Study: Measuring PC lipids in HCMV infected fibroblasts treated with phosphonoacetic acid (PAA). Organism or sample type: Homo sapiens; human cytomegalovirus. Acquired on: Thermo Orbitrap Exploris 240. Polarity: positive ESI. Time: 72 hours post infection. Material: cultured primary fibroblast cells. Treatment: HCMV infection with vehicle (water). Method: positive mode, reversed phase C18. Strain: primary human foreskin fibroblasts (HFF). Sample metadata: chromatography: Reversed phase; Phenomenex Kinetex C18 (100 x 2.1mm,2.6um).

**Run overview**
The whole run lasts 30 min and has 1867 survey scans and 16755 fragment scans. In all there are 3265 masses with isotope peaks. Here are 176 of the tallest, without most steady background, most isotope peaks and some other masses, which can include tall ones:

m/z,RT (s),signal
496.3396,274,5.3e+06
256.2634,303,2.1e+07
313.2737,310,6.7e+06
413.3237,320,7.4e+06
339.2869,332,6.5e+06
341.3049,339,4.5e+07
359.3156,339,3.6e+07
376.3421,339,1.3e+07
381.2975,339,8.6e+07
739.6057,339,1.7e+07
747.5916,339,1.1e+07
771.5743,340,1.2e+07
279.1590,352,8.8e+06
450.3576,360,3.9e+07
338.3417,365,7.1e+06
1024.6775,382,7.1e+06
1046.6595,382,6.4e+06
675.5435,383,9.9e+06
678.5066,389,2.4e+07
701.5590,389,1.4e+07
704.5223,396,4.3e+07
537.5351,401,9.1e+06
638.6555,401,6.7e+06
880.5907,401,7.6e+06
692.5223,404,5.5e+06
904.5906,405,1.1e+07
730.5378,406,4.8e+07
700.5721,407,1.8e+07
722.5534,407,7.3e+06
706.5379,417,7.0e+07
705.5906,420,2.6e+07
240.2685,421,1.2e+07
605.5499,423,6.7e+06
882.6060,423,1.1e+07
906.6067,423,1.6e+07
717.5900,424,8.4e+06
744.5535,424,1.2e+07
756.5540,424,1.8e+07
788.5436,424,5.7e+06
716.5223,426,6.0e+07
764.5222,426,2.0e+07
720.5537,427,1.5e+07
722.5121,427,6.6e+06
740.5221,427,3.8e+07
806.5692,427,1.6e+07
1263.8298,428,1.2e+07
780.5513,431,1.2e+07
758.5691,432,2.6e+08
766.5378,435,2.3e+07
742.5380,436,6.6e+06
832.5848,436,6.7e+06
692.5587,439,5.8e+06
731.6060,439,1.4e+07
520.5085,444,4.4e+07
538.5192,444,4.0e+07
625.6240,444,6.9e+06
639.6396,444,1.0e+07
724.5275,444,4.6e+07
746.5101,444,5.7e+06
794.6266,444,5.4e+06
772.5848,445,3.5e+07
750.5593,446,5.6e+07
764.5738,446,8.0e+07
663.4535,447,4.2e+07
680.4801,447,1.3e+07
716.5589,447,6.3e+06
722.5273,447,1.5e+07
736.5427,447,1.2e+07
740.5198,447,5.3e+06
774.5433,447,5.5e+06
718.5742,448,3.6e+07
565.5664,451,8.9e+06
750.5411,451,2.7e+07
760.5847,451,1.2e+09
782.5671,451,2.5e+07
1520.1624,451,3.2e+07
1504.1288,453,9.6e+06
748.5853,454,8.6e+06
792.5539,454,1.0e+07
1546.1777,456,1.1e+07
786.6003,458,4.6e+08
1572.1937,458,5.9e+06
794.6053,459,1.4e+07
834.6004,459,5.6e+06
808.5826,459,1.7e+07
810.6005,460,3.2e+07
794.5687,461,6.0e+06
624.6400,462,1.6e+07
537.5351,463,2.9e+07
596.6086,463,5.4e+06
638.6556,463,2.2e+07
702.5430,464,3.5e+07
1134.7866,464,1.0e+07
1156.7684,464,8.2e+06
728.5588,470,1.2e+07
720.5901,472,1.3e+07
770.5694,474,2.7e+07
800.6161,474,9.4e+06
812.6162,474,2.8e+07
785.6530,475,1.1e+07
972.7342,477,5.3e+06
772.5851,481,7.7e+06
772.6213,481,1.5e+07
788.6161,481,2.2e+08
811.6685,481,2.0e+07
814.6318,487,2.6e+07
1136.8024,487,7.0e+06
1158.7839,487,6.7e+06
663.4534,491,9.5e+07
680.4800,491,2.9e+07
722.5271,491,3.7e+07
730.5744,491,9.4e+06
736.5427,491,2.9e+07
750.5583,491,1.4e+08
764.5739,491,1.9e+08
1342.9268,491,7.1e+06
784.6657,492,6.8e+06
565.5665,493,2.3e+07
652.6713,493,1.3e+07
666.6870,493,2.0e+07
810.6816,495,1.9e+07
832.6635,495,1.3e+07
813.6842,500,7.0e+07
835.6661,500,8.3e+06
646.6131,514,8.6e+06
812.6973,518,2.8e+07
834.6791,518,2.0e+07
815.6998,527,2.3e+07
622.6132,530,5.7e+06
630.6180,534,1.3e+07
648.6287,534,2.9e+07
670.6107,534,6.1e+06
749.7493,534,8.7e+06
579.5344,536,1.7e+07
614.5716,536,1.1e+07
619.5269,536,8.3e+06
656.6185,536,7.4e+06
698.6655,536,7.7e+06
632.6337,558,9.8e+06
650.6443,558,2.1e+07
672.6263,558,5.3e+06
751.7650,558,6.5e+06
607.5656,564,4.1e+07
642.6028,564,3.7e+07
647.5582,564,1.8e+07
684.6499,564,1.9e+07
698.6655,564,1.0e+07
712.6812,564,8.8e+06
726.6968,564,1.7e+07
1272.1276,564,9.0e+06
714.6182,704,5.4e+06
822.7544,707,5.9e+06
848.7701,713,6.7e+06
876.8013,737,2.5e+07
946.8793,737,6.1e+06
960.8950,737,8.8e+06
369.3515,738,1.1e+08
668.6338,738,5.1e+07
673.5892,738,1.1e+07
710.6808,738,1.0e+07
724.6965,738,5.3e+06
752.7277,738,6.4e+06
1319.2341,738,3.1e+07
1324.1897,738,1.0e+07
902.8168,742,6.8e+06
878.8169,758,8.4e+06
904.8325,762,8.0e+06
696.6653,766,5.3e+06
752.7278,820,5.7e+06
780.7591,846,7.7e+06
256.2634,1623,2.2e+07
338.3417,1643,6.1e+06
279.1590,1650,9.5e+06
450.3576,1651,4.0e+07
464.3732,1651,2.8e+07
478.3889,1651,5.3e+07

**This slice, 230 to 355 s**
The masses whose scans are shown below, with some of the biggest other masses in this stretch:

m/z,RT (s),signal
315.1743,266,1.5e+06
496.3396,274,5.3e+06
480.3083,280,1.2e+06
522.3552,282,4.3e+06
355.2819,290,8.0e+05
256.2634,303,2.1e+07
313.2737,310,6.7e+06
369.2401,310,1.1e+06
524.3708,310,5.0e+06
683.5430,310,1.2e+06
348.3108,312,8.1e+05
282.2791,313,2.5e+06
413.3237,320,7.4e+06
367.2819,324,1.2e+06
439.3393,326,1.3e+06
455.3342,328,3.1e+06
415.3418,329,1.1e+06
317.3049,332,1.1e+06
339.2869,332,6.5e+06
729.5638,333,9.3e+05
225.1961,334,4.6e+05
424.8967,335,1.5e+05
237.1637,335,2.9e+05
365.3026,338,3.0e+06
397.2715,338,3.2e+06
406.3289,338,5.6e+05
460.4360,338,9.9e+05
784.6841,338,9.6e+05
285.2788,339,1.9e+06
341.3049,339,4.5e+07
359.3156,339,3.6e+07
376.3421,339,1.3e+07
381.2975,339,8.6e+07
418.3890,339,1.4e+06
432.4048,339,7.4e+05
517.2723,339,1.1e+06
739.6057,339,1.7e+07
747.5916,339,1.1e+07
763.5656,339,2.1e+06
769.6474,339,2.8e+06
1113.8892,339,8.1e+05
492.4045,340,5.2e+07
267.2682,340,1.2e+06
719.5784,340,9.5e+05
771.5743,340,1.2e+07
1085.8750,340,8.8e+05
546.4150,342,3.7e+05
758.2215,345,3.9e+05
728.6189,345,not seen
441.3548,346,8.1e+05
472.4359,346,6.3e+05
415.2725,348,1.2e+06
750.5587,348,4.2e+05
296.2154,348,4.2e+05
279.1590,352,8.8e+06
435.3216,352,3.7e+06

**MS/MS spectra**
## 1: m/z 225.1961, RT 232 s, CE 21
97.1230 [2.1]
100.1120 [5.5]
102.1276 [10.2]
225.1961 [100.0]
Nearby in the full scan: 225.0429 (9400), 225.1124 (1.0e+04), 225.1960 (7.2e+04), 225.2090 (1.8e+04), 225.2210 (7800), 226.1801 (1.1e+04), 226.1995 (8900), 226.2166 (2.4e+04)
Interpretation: Ion C13H25N2O+, likely [M+H]+ of C13H24N2O; structure open.
Candidates for C13H24N2O [M+H]+, with the chance of each:
- 41% Dicyclohexylurea, O=C(NC1CCCCC1)NC1CCCCC1
- 59% something else
Fragment ions:
- m/z 100.1120 C6H14N+
- m/z 102.1276 C6H16N+
- m/z 225.1961 precursor

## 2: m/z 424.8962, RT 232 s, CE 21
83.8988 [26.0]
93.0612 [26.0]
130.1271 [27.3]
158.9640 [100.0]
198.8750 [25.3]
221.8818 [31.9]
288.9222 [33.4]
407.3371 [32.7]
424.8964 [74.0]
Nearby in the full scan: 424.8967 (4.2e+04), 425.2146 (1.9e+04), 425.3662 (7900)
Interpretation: Reads as inorganic or metal-containing ion.

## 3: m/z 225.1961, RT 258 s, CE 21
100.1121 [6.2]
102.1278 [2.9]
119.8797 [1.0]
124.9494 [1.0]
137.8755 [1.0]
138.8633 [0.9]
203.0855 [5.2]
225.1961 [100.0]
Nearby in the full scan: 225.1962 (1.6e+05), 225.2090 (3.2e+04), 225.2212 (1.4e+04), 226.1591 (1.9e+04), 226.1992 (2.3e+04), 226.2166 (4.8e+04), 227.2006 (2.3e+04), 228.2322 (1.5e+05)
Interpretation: Tentative composition C13H25N2O+.
Candidates for C13H24N2O [M+H]+, with the chance of each:
- 20% Dicyclohexylurea, O=C(NC1CCCCC1)NC1CCCCC1
- 80% something else
Fragment ions:
- m/z 100.1121 C6H14N+
- m/z 102.1278 C6H16N+
- m/z 225.1961 precursor

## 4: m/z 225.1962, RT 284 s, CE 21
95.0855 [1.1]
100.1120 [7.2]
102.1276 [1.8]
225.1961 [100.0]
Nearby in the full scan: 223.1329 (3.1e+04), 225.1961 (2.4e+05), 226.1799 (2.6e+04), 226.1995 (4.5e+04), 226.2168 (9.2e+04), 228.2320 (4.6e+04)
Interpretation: Ion C13H25N2O+, likely [M+H]+ of C13H24N2O; structure open.
Candidates for C13H24N2O [M+H]+, with the chance of each:
- 36% Dicyclohexylurea, O=C(NC1CCCCC1)NC1CCCCC1
- 64% something else
Fragment ions:
- m/z 95.0855 C7H11+
- m/z 100.1120 C6H14N+
- m/z 102.1276 C6H16N+
- m/z 225.1961 precursor

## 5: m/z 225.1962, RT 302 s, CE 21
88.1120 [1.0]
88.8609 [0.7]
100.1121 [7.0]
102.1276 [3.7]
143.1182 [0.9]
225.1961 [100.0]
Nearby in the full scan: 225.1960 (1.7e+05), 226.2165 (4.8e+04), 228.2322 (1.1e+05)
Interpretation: Dicyclohexylurea, O=C(NC1CCCCC1)NC1CCCCC1; C13H24N2O, [M+H]+. No standard was run. Class: Organic carbonic acids and derivatives.
Candidates for C13H24N2O [M+H]+, with the chance of each:
- 92% Dicyclohexylurea, O=C(NC1CCCCC1)NC1CCCCC1
- 8% something else
Fragment ions:
- m/z 88.1120 C5H14N+
- m/z 100.1121 C6H14N+ (piece *NC1CCCCC1)
- m/z 102.1276 C6H16N+
- m/z 143.1182 C7H15N2O+ (piece *NC(=O)NC1CCCCC1)
- m/z 225.1961 precursor

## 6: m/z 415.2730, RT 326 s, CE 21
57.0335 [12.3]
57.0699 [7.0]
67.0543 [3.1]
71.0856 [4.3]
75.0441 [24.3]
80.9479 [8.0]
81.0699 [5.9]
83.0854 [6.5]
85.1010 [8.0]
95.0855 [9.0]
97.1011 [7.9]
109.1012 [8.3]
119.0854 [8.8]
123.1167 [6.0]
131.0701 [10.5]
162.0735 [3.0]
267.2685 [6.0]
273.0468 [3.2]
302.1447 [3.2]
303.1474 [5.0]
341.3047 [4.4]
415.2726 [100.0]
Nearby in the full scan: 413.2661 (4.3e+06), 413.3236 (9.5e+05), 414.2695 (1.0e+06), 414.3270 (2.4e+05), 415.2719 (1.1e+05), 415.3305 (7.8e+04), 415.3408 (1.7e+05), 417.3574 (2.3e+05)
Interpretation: Formula: undetermined. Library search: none. The spectrum may be mixed.

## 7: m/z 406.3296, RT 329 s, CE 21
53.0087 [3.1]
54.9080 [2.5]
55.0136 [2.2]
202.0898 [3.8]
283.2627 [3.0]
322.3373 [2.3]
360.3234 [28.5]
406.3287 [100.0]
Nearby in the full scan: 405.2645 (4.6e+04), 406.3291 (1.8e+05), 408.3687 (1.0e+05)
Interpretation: Tentative composition C23H45NNaO3+. This scan alone may not settle the call.
Fragment ions:
- m/z 283.2627 C18H35O2+
- m/z 360.3234 C22H43NNaO+
- m/z 406.3287 precursor

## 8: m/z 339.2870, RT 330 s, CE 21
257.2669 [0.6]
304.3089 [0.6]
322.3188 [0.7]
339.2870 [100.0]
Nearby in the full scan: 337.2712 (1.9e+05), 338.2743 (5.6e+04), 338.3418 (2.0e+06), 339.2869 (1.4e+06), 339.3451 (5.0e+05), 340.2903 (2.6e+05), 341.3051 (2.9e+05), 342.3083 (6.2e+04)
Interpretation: Ion formula C19H40NaO3+; adduct and structure open. This ion alone may not settle the call.

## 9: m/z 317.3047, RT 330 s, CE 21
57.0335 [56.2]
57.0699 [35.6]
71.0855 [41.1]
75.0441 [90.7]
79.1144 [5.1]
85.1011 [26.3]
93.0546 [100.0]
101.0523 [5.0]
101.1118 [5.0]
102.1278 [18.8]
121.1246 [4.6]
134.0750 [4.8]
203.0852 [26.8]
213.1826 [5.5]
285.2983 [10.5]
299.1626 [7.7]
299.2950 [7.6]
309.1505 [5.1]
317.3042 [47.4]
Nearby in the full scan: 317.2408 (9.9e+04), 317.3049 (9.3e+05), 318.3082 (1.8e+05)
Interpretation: Likely the lipid MG O-16:0 (C19H40O3, [M+H]+).
Fragment ions:
- m/z 57.0335 C3H5O+
- m/z 57.0699 C4H9+
- m/z 71.0855 C5H11+
- m/z 75.0441 C3H7O2+
- m/z 85.1011 C6H13+
- m/z 93.0546 C3H9O3+
- m/z 299.2950 C19H39O2+
- m/z 317.3042 precursor

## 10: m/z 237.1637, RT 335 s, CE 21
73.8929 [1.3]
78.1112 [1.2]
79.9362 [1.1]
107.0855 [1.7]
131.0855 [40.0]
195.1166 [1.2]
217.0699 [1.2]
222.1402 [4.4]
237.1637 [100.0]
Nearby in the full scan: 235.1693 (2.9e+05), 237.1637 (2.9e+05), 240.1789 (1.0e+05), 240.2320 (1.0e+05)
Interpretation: Ion formula C18H21+; adduct and structure open.
Fragment ions:
- m/z 107.0855 C8H11+
- m/z 131.0855 C10H11+
- m/z 222.1402 C17H18+•
- m/z 237.1637 precursor

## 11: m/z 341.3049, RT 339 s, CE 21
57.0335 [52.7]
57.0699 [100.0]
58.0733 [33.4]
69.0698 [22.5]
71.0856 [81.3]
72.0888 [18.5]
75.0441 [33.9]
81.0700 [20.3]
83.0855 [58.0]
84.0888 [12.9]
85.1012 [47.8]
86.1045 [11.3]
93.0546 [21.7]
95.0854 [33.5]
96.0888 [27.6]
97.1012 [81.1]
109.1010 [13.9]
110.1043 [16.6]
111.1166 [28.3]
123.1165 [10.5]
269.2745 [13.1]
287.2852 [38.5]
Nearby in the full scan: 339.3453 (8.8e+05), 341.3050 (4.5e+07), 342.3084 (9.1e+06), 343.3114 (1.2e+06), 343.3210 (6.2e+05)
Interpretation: Ion formula C21H41O3+; adduct and structure open.
Fragment ions:
- m/z 57.0335 C3H5O+
- m/z 57.0699 C4H9+
- m/z 69.0698 C5H9+
- m/z 71.0856 C5H11+
- m/z 75.0441 C3H7O2+
- m/z 81.0700 C6H9+
- m/z 83.0855 C6H11+
- m/z 85.1012 C6H13+
- m/z 93.0546 C3H9O3+
- m/z 95.0854 C7H11+
- m/z 97.1012 C7H13+
- m/z 109.1010 C8H13+
- m/z 111.1166 C8H15+
- m/z 123.1165 C9H15+

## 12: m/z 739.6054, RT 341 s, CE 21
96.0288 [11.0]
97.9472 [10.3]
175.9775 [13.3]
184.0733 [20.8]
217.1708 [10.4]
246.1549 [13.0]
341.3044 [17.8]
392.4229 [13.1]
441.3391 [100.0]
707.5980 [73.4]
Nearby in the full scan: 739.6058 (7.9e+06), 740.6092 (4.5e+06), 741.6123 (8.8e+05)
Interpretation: Ion formula C42H84NaO8+; adduct and structure open. This ion alone may not settle the call. Much of the strong signal is not assigned to this ion.

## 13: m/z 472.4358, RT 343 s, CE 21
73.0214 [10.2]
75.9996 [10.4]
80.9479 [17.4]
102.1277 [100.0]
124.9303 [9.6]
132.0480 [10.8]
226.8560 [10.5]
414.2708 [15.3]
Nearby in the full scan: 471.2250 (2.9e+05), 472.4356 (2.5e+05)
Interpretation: Candidate ion formulas, none certain: C28H58NO4+ 0.10. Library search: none.

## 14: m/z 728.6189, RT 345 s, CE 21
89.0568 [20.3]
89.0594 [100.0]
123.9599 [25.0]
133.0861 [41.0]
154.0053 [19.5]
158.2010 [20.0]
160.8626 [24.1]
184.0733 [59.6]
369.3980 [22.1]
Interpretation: Formula: undetermined. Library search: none.

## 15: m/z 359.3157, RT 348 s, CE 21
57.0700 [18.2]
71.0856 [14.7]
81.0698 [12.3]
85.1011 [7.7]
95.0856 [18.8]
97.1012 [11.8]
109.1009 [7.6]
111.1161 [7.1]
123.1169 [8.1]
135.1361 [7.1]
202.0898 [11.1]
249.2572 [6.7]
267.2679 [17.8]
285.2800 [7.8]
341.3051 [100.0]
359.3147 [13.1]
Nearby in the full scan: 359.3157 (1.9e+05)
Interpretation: Level 3: C21H42O4 | [M+H]+ | MG 18:0 or isomer.
Fragment ions:
- m/z 57.0700 C4H9+
- m/z 71.0856 C5H11+
- m/z 81.0698 C6H9+
- m/z 85.1011 C6H13+
- m/z 95.0856 C7H11+
- m/z 97.1012 C7H13+
- m/z 109.1009 C8H13+
- m/z 111.1161 C8H15+
- m/z 123.1169 C9H15+
- m/z 249.2572 C18H33+
- m/z 267.2679 C18H35O+
- m/z 341.3051 C21H41O3+
- m/z 359.3147 precursor

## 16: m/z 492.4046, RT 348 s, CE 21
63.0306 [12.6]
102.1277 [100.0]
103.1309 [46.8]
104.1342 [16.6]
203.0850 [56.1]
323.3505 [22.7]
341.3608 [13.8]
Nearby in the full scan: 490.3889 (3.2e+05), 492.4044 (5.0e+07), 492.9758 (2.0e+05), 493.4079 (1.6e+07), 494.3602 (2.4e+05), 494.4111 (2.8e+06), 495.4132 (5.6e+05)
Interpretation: Tentative composition C30H54NO4+. This scan alone may not settle the call.

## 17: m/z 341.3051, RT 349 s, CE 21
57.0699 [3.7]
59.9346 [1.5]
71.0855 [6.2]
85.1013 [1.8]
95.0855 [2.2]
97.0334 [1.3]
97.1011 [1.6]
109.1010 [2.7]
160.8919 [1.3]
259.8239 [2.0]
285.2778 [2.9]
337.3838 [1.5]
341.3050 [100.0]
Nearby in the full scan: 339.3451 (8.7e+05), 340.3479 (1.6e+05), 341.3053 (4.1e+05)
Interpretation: Comes out with scan 15, and the two masses fit one molecule, C21H42O4, as [M+H]+ there and [M+H-H2O]+ here. Likely the lipid MG 18:0 (C21H42O4, [M+H-H2O]+).
Fragment ions:
- m/z 57.0699 C4H9+
- m/z 71.0855 C5H11+
- m/z 85.1013 C6H13+
- m/z 95.0855 C7H11+
- m/z 97.1011 C7H13+
- m/z 109.1010 C8H13+
- m/z 285.2778 C18H37O2+
- m/z 341.3050 precursor

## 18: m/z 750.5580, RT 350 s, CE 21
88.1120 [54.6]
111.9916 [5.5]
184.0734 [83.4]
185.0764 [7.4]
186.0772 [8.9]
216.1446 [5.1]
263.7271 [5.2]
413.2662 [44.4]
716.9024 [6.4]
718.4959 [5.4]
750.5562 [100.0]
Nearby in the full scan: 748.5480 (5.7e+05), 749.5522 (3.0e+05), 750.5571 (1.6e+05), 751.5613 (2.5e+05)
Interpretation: A weak lead: PS O-34:1, C40H78NO9P, [M+H]+. The selected precursor is its M+2 isotope peak.

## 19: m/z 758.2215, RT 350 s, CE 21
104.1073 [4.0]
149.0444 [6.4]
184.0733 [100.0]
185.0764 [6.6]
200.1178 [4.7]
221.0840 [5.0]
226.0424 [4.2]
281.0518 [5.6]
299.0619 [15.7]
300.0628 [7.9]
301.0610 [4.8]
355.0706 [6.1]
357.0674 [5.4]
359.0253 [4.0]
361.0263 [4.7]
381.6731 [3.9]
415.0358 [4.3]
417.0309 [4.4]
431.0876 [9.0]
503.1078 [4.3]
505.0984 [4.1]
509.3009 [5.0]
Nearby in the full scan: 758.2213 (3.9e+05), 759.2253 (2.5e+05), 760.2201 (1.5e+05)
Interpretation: Reads as siloxane background ion. This scan alone may not settle the call.

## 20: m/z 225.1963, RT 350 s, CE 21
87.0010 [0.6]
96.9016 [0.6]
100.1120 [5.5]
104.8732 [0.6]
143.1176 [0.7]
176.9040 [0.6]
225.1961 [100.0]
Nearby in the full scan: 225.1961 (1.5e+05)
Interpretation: [M+H]+ of C13H24N2O; best candidate, uncertain: Dicyclohexylurea, O=C(NC1CCCCC1)NC1CCCCC1.
Candidates for C13H24N2O [M+H]+, with the chance of each:
- 66% Dicyclohexylurea, O=C(NC1CCCCC1)NC1CCCCC1
- 34% something else
Fragment ions:
- m/z 100.1120 C6H14N+
- m/z 143.1176 C7H15N2O+
- m/z 225.1961 precursor

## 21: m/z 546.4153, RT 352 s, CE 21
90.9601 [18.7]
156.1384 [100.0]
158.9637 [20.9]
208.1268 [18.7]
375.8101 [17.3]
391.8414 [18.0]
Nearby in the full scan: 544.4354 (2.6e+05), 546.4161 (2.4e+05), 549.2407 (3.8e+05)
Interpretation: Candidate ion formulas, none certain: C33H56NO5+ 0.10. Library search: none.

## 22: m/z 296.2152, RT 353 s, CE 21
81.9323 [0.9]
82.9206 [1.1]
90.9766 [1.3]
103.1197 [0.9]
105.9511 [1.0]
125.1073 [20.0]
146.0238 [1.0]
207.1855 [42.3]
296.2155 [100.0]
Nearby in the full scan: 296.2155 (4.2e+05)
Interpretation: Candidate ion formulas, none certain: C16H30N3S+ 0.13. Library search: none.

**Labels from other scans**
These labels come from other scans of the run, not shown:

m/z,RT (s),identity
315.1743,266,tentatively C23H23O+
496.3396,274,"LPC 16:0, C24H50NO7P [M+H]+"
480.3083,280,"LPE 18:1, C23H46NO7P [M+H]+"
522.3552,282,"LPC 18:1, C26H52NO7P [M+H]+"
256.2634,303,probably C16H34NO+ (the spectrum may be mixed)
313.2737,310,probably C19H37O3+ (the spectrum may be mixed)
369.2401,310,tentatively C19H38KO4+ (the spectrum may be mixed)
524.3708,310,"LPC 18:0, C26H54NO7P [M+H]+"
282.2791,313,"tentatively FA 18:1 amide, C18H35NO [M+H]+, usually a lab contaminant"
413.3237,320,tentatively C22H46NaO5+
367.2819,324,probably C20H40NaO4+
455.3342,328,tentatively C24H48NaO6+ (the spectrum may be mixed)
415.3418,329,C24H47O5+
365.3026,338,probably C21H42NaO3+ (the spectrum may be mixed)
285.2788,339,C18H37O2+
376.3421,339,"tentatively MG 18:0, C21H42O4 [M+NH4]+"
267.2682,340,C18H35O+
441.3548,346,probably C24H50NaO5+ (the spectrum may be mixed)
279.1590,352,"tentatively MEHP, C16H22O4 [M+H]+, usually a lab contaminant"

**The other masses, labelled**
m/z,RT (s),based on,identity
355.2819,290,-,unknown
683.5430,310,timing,probably [2M+Na]+ of the molecule that gives 369.2401 (tentatively C19H38O4)
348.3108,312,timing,probably [M+NH4]+ of the molecule that gives 369.2401 (tentatively C19H38O4)
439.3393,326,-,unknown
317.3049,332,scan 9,"likely MG O-16:0, C19H40O3 [M+H]+"
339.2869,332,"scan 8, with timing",probably [M+Na]+ of the molecule that gives 317.3049 (likely MG O-16:0)
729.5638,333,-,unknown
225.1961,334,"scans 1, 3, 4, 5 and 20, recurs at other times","Dicyclohexylurea, C13H24N2O [M+H]+, usually a lab contaminant (perhaps background, or a peak's tail)"
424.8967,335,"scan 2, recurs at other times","probably an inorganic or metal-containing ion (perhaps background, or a peak's tail)"
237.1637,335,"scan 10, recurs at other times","C18H21+ (perhaps background, or a peak's tail)"
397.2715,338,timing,probably [M+K]+ of the molecule that gives 376.3421 (tentatively MG 18:0)
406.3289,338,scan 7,tentatively C23H45NNaO3+
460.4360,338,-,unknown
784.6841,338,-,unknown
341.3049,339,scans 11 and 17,"likely MG 18:0, C21H42O4 [M+H-H2O]+"
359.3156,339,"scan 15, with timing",probably [M+H]+ of the molecule that gives 341.3049 (likely MG 18:0)
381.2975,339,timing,probably [M+Na]+ of the molecule that gives 376.3421 (tentatively MG 18:0)
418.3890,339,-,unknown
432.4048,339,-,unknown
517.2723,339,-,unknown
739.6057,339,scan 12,probably C42H84NaO8+ (the spectrum may be mixed)
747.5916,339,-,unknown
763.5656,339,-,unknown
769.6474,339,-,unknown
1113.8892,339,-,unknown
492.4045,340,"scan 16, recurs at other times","tentatively C30H54NO4+ (perhaps background, or a peak's tail)"
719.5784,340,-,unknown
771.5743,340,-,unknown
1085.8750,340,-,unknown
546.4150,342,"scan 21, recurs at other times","unknown (perhaps background, or a peak's tail)"
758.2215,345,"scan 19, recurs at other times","probably a siloxane background ion (perhaps background, or a peak's tail)"
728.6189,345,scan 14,unknown
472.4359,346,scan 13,unknown
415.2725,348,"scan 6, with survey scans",probably an isotope peak of 413.2661
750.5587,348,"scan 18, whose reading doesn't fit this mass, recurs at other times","unknown (perhaps background, or a peak's tail)"
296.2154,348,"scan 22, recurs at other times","unknown (perhaps background, or a peak's tail)"
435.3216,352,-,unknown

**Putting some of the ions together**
- At 310 s, 3 masses probably come from one molecule, C19H38O4: 369.2401 [M+K]+, 348.3108 [M+NH4]+ and 683.5430 [2M+Na]+.
- At 332 s, 2 masses probably come from one molecule, likely MG O-16:0 (C19H40O3): 317.3049 [M+H]+ and 339.2869 [M+Na]+.
- At 339 s, 2 masses probably come from one molecule, likely MG 18:0 (C21H42O4): 341.3049 [M+H-H2O]+ and 359.3156 [M+H]+.
- At 339 s, 3 masses probably come from one molecule, tentatively MG 18:0 (C21H42O4): 376.3421 [M+NH4]+, 381.2975 [M+Na]+ and 397.2715 [M+K]+.